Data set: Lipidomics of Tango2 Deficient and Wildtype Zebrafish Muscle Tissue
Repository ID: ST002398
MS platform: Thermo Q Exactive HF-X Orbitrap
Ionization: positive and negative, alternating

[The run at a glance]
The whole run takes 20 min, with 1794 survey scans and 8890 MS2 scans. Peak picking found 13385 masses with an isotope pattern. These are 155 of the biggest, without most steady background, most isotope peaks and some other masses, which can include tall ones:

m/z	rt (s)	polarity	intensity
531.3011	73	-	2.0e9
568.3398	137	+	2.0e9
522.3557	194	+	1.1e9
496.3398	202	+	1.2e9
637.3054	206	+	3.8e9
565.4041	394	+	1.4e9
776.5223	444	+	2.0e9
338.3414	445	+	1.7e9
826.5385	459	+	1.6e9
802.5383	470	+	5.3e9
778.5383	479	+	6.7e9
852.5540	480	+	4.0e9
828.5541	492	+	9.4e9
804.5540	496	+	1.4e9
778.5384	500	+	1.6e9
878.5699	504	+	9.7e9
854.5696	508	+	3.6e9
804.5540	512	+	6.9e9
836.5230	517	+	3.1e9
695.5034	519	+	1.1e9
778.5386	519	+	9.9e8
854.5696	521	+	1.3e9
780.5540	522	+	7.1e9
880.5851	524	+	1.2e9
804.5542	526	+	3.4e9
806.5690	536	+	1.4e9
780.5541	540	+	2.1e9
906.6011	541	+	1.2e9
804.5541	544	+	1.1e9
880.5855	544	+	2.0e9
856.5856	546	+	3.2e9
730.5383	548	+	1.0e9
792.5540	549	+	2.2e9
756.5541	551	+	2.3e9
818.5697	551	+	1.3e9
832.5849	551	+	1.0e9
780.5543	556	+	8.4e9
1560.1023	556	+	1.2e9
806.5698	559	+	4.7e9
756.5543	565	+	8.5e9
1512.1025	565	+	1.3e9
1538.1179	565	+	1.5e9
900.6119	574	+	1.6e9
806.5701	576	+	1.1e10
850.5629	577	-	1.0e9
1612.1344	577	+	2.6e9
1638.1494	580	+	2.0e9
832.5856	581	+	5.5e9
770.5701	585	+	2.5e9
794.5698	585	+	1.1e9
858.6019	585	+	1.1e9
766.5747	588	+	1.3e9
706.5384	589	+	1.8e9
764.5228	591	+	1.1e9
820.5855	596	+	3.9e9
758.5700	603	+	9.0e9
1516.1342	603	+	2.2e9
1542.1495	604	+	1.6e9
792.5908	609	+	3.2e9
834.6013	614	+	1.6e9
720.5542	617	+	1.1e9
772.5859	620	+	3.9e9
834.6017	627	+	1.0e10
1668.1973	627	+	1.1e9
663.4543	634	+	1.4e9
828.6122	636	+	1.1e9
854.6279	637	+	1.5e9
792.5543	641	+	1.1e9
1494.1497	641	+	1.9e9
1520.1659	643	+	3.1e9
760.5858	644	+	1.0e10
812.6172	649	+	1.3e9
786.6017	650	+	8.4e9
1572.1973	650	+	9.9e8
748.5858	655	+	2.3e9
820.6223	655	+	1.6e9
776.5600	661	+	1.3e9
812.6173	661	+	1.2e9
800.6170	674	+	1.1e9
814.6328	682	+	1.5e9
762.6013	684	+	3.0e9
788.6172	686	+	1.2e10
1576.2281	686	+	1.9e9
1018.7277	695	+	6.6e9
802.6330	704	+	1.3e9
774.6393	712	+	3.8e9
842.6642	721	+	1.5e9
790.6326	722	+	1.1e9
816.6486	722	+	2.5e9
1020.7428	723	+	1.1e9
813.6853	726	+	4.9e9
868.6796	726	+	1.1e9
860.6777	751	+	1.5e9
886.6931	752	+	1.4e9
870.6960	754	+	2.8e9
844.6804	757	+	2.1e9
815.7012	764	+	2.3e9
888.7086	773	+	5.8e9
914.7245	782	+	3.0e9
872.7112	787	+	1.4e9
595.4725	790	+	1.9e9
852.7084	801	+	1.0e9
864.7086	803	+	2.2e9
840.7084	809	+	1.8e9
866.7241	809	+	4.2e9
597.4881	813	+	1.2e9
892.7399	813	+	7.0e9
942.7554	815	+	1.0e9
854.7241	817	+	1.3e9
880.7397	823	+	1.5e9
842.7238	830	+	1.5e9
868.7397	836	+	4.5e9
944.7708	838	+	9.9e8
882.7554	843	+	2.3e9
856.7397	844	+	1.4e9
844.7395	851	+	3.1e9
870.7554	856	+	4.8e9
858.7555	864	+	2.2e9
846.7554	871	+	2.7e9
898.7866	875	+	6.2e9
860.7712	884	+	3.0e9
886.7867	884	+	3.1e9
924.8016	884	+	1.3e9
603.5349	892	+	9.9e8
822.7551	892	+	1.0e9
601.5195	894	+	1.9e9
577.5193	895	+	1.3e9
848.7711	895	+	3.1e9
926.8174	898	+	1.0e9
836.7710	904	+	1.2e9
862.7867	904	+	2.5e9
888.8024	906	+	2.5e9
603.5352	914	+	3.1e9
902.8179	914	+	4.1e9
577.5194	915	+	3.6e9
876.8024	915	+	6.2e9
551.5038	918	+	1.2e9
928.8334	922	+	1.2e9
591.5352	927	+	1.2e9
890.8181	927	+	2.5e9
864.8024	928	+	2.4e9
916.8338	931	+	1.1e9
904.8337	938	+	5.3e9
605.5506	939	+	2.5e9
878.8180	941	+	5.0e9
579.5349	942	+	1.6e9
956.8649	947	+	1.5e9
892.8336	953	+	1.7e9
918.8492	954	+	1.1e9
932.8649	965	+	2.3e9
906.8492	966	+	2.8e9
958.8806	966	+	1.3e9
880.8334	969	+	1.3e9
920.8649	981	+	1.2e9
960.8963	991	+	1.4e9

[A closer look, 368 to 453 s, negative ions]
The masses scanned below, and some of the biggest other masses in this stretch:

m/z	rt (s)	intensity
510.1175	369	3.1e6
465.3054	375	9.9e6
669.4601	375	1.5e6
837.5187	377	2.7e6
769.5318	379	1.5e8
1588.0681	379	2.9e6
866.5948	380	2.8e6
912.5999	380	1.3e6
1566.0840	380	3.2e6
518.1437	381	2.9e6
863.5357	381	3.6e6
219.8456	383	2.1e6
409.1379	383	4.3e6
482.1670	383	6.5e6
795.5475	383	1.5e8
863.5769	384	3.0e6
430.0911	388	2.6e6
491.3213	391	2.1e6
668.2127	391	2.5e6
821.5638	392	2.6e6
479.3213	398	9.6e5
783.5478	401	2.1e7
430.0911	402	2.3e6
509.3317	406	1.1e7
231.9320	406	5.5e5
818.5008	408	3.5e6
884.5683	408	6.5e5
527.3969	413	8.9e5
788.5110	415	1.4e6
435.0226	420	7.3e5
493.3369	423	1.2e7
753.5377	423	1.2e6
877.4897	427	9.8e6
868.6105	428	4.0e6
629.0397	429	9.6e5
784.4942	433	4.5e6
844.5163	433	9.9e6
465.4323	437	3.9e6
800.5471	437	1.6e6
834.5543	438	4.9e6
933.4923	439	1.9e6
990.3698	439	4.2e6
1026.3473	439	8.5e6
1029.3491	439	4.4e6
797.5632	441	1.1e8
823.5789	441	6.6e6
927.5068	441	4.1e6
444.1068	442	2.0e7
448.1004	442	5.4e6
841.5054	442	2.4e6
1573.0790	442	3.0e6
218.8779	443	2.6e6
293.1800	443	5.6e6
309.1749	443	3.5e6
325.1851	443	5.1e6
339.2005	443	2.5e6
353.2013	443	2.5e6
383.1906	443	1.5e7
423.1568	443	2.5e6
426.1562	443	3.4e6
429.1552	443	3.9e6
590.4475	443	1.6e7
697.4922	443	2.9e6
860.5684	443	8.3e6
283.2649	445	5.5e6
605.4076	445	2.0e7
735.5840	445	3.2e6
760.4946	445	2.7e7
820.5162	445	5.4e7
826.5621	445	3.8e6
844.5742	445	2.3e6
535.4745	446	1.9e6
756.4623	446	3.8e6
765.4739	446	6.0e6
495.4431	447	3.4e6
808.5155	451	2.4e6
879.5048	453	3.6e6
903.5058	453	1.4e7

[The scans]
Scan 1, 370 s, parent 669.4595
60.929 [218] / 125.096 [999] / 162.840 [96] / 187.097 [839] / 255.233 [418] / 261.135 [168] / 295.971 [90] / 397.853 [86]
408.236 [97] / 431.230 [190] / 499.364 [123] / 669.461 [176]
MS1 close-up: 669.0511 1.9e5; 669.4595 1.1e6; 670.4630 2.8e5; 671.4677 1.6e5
The ion is C37H65O10-. This scan alone may not settle the call.

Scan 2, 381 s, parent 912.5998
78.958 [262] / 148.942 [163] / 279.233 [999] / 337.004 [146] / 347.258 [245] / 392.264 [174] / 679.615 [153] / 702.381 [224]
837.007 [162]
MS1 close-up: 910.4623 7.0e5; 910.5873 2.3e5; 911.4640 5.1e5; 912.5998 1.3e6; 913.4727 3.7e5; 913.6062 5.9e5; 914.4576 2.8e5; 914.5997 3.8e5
Best ion formula, uncertain: C49H87NO12P-. This ion alone may not settle the call.

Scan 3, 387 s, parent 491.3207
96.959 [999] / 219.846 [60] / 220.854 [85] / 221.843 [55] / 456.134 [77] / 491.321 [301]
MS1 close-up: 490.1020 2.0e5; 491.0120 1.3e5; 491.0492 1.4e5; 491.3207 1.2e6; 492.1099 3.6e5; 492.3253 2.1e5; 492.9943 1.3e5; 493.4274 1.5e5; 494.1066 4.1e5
Best ion formula, uncertain: C29H47O4S-. This ion alone may not settle the call.

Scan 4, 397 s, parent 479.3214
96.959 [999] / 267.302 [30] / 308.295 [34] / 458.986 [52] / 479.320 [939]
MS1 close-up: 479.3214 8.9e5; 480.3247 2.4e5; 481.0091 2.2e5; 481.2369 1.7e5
Best ion formula, uncertain: C28H47O4S-.

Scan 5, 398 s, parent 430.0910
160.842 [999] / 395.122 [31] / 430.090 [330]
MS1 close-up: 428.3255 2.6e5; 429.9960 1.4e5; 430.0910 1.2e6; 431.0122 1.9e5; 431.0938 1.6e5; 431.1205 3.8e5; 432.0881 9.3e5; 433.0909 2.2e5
Reads as inorganic or metal-containing ion.

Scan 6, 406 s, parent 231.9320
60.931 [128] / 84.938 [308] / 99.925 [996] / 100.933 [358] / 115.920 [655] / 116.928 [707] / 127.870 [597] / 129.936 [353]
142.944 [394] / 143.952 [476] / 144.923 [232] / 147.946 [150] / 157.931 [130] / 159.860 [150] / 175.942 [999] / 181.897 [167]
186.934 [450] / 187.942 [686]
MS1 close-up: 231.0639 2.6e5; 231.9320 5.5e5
Reads as inorganic or metal-containing ion.

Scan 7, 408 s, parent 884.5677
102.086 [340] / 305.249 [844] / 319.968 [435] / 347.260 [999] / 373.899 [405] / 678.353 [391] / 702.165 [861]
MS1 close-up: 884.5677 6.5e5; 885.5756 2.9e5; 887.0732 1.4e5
A weak lead: PS 39:4, C45H80NO10P, [M+CH3COO]-.

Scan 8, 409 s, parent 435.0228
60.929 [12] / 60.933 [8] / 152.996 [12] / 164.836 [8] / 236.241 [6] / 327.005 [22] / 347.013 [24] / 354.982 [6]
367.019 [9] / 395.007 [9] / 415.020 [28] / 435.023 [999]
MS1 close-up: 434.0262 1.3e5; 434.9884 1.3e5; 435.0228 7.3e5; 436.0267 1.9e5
Reads as inorganic or metal-containing ion. This scan alone may not settle the call.

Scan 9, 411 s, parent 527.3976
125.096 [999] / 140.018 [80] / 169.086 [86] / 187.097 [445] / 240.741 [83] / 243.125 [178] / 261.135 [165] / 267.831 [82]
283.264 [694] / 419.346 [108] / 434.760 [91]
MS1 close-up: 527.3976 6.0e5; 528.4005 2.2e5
Best ion formula, uncertain: C30H55O7-. This scan alone may not settle the call.

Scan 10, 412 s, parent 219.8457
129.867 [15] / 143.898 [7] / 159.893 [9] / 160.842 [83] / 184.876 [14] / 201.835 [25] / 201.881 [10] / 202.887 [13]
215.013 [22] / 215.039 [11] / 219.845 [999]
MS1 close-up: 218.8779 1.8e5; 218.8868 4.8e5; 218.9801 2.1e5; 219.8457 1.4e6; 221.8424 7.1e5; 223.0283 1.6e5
Reads as inorganic or metal-containing ion.

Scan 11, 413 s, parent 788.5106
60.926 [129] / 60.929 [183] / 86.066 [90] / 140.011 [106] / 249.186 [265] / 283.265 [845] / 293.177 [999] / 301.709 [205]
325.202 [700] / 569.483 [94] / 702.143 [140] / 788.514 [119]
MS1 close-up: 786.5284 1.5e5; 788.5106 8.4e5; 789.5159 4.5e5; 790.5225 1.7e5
Best ion formula, uncertain: C41H75NO11P-. Likely class: Glycerophospholipids.
Assigned peaks: m/z 283.265 C18H35O2-; m/z 293.177 C17H25O4-; m/z 325.202 C18H29O5-; m/z 569.483 C34H65O6-; m/z 788.514 precursor

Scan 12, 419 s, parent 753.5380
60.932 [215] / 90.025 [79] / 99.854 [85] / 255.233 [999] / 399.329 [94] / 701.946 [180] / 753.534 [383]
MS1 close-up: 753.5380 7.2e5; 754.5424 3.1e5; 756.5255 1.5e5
Ranked ion formulas (unconfirmed): C51H74ClO2- 0.08. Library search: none.

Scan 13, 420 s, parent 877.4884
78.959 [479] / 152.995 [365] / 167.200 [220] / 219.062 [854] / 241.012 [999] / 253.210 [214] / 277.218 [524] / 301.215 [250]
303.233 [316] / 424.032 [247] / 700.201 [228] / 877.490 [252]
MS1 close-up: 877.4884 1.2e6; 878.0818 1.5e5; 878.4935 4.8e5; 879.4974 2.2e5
Ion C47H74O13P-, likely [M-H]- of C47H75O13P; structure open.
Assigned peaks: m/z 78.959 O3P-; m/z 241.012 C6H10O8P-; m/z 277.218 C18H29O2-; m/z 303.233 C20H31O2-; m/z 877.490 precursor

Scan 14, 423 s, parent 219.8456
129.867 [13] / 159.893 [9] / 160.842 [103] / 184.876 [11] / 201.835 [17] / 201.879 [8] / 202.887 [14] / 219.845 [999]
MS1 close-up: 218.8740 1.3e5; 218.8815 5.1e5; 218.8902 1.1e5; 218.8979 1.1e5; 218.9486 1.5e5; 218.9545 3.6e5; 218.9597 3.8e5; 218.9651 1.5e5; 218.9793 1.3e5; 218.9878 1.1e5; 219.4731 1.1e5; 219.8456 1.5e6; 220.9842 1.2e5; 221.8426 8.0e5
Reads as inorganic or metal-containing ion.

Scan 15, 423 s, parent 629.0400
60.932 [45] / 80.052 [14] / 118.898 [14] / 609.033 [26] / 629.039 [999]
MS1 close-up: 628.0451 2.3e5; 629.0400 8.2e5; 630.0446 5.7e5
Reads as inorganic or metal-containing ion. This scan alone may not settle the call.

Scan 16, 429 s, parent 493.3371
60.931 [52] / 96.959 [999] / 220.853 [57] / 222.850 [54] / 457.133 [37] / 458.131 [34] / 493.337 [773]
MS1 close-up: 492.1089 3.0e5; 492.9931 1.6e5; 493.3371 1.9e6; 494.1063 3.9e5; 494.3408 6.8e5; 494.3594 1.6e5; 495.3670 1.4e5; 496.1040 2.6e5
Best ion formula, uncertain: C29H49O4S-.

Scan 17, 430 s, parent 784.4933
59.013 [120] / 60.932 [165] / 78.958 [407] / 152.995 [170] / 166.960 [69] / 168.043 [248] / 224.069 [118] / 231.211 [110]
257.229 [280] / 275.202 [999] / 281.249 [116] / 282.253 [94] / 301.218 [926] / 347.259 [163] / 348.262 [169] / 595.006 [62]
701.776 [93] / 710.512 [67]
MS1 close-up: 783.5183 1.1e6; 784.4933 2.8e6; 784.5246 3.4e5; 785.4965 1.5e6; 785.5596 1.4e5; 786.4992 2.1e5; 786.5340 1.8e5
Ion C45H71NO8P-, likely [M-H]- of C45H72NO8P; structure open.
Possible structures for C45H72NO8P [M-H]- (probability): CCC=CCC=CCC=CCC=CCC=CCCCC(=O)OCC(COP(=O)(O)OCCN(C)C)OC(=O)CCCCC=CCC=CCC=CCC=CCC: 0.18; CCC=CCC=CCC=CCC=CCC=CCCCC(=O)OC(COC(=O)CCCCC=CCC=CCC=CCC=CCC)COP(=O)(O)OCCN(C)C: 0.15; not listed: 0.67
Assigned peaks: m/z 168.043 C8H8O4-•; m/z 257.229 C19H29-; m/z 275.202 C18H27O2-; m/z 281.249 C18H33O2-; m/z 301.218 C20H29O2-

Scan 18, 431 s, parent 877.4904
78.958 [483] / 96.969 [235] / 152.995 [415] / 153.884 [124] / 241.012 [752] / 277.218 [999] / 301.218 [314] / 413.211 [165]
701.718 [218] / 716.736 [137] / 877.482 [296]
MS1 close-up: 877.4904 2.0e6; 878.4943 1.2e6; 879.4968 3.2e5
Lipid: PI 18:3_20:5 (C47H75O13P, [M-H]-).
Assigned peaks: m/z 241.012 C6H10O8P-; m/z 277.218 C18H29O2-; m/z 301.218 C20H29O2-; m/z 413.211 C21H34O6P-; m/z 877.482 precursor

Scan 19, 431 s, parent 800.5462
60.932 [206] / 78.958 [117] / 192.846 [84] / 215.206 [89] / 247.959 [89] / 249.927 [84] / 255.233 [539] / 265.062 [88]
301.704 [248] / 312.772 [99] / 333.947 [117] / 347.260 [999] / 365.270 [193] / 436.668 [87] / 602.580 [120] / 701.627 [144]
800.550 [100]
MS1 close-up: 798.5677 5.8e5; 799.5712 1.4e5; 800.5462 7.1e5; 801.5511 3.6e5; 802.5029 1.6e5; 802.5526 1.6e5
Best ion formula, uncertain: C43H79NO10P-.
Assigned peaks: m/z 255.233 C16H31O2-; m/z 347.260 C22H35O3-; m/z 800.550 precursor

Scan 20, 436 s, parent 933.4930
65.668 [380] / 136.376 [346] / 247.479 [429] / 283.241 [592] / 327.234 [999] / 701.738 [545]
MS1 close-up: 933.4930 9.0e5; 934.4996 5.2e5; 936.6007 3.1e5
Best ion formula, uncertain: C46H79O15P2-. This scan alone may not settle the call. Much of the strong signal is not assigned to this ion.

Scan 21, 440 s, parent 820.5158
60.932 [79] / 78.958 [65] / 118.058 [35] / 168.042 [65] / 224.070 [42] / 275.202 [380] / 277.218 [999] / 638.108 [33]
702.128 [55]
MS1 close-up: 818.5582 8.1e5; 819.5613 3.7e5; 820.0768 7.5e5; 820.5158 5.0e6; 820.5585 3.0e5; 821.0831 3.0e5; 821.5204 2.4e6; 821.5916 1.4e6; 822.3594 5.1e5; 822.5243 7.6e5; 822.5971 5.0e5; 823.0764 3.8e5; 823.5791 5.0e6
Ion C45H75NO10P-, likely [M+HCOO]- of C44H74NO8P; structure open.
Assigned peaks: m/z 224.070 C7H15NO5P-; m/z 275.202 C18H27O2-; m/z 277.218 C18H29O2-

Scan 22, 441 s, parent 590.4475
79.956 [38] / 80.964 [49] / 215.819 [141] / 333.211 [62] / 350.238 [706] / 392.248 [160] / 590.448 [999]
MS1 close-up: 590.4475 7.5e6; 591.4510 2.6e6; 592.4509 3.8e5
Ion C32H64NO6S-, likely [M-H]- of C32H65NO6S; structure open. Likely class: Fatty Acyls.
Assigned peaks: m/z 350.238 C17H36NO4S-; m/z 392.248 C19H38NO5S- (loss of C13H26O); m/z 590.448 precursor

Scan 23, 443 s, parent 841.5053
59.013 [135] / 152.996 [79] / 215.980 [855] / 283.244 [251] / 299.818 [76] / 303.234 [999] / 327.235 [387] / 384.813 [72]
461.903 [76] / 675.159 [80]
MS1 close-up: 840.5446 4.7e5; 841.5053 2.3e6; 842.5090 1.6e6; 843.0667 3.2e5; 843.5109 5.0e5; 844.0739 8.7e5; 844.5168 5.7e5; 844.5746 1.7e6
phosphatidylglycerol (or its isomer BMP); PG 20:4_22:6; C48H75O10P; [M-H]-.
Assigned peaks: m/z 152.996 C3H6O5P-; m/z 283.244 C21H31-; m/z 303.234 C20H31O2-; m/z 327.235 C22H31O2-

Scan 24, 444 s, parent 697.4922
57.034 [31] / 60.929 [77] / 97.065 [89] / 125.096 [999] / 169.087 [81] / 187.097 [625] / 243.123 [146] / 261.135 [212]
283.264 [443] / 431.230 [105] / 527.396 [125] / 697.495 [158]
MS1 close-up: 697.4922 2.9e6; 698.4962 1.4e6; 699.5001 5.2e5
Ranked ion formulas (unconfirmed): C40H65N4O6- 0.10. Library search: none.

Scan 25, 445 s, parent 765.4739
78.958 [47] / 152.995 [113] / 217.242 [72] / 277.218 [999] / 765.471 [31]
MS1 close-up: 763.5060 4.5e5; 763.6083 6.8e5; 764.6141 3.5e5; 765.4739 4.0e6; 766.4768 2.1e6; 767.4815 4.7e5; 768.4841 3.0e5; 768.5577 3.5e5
Lipid: PG 18:3_18:3 (C42H71O10P, [M-H]-).
Assigned peaks: m/z 277.218 C18H29O2-; m/z 765.471 precursor

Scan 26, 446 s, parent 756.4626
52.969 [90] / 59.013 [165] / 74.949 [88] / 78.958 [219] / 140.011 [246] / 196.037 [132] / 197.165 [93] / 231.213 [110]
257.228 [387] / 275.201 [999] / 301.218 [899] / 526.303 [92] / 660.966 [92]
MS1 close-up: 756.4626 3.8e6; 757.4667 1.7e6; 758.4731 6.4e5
Best ion formula, uncertain: C43H67NO8P-. This scan alone may not settle the call.

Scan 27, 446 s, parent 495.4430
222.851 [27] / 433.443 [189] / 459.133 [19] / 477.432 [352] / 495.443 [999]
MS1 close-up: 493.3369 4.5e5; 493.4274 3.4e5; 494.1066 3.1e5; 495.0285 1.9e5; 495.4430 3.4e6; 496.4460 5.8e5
Ion C31H59O4-, likely [M-H]- of C31H60O4; structure open.
Possible structures for C31H60O4 [M-H]- (probability): hentriacontanedioic acid, O=C(O)CCCCCCCCCCCCCCCCCCCCCCCCCCCCCC(=O)O: 0.09; 4-(5,9-diethyl-7-methyltridecan-7-yl)tridecanedioic acid, CCCCC(CC)CC(C)(CC(CC)CCCC)C(CCCCCCCCC(=O)O)CCC(=O)O: 0.04; 4-(5,9-diethyltridecan-7-yl)tetradecanedioic acid, CCCCC(CC)CC(CC(CC)CCCC)C(CCCCCCCCCC(=O)O)CCC(=O)O: 0.04; not listed: 0.83
Assigned peaks: m/z 433.443 C30H57O- (loss of CH2O3); m/z 477.432 C31H57O3- (loss of H2O); m/z 495.443 precursor

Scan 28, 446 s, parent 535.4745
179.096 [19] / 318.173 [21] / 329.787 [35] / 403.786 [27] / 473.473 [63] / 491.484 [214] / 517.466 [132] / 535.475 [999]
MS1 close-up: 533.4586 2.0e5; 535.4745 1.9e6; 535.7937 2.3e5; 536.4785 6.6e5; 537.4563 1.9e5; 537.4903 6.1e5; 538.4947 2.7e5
Ion C34H63O4-, likely [M-H]- of C34H64O4; structure open.
Assigned peaks: m/z 491.484 C33H63O2- (loss of CO2); m/z 517.466 C34H61O3- (loss of H2O); m/z 535.475 precursor

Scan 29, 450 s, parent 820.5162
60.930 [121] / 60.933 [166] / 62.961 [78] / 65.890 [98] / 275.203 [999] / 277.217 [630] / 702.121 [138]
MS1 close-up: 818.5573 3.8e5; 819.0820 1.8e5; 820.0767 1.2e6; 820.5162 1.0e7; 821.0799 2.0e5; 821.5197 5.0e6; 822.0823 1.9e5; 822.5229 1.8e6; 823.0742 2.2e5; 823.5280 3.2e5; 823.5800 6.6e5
Ion C45H75NO10P-, likely [M+HCOO]- of C44H74NO8P; structure open.

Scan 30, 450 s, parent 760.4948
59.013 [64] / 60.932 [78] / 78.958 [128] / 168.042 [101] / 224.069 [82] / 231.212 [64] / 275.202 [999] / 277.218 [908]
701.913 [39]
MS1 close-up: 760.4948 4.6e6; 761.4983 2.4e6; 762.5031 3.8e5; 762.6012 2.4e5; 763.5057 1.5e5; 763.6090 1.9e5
Ion C43H71NO8P-, likely [M-H]- of C43H72NO8P; structure open.
Assigned peaks: m/z 231.212 C17H27-; m/z 275.202 C18H27O2-; m/z 277.218 C18H29O2-

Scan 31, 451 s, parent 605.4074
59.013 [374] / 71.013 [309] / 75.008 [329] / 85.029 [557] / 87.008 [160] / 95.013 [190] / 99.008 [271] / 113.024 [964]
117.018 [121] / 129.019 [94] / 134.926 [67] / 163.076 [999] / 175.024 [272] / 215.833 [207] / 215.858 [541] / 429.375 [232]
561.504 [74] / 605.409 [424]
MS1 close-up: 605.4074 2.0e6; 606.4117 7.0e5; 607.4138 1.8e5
The ion is C35H57O8-. This scan alone may not settle the call.

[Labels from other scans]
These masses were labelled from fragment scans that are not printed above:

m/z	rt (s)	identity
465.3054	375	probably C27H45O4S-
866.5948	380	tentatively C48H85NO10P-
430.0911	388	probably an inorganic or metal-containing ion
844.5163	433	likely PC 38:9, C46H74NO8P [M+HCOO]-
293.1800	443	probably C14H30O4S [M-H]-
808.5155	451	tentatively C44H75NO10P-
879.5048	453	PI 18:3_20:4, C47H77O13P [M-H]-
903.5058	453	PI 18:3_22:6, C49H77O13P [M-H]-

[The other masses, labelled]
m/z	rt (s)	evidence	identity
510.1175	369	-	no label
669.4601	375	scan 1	probably C37H65O10-
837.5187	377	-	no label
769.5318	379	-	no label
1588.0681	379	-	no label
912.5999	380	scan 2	tentatively C49H87NO12P-
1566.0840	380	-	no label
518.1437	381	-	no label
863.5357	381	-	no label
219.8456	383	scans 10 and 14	probably an inorganic or metal-containing ion
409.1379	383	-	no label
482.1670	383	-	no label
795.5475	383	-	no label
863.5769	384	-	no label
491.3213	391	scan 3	tentatively C29H47O4S-
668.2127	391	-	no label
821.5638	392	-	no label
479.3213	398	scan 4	tentatively C28H47O4S-
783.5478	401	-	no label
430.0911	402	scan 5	probably an inorganic or metal-containing ion
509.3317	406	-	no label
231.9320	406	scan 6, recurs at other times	probably an inorganic or metal-containing ion (perhaps background, or a peak's tail)
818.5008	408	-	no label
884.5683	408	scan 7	tentatively PS 39:4, C45H80NO10P [M+CH3COO]-
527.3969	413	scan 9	tentatively C30H55O7-
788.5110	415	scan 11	tentatively C41H75NO11P-
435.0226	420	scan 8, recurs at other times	probably an inorganic or metal-containing ion (perhaps background, or a peak's tail)
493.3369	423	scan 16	tentatively C29H49O4S-
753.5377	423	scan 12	no label
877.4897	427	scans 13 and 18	PI 18:3_20:5, C47H75O13P [M-H]-
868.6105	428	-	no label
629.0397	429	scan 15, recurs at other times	probably an inorganic or metal-containing ion (perhaps background, or a peak's tail)
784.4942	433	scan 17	probably C45H72NO8P [M-H]-
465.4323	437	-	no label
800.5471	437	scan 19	tentatively C43H79NO10P-
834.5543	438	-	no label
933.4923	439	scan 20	tentatively C46H79O15P2- (the spectrum may be mixed)
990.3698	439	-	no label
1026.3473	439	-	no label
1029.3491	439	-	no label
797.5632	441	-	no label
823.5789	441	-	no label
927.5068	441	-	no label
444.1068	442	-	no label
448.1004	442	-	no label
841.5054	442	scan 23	PG 20:4_22:6 or its isomer BMP, C48H75O10P [M-H]-
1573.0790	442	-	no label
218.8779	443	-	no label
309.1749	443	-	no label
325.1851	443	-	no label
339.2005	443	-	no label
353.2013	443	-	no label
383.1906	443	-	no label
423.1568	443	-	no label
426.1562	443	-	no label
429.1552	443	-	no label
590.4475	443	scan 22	probably C32H65NO6S [M-H]-
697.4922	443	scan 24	no label
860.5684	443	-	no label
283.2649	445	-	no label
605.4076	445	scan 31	probably C35H57O8-
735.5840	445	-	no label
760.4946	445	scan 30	probably C43H72NO8P [M-H]-
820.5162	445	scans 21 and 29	probably C44H74NO8P [M+HCOO]-
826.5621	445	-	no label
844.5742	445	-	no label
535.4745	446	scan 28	probably C34H64O4 [M-H]-
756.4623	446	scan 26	tentatively C43H67NO8P-
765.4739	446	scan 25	PG 18:3_18:3 or its isomer BMP, C42H71O10P [M-H]-
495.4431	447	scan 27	probably C31H60O4 [M-H]-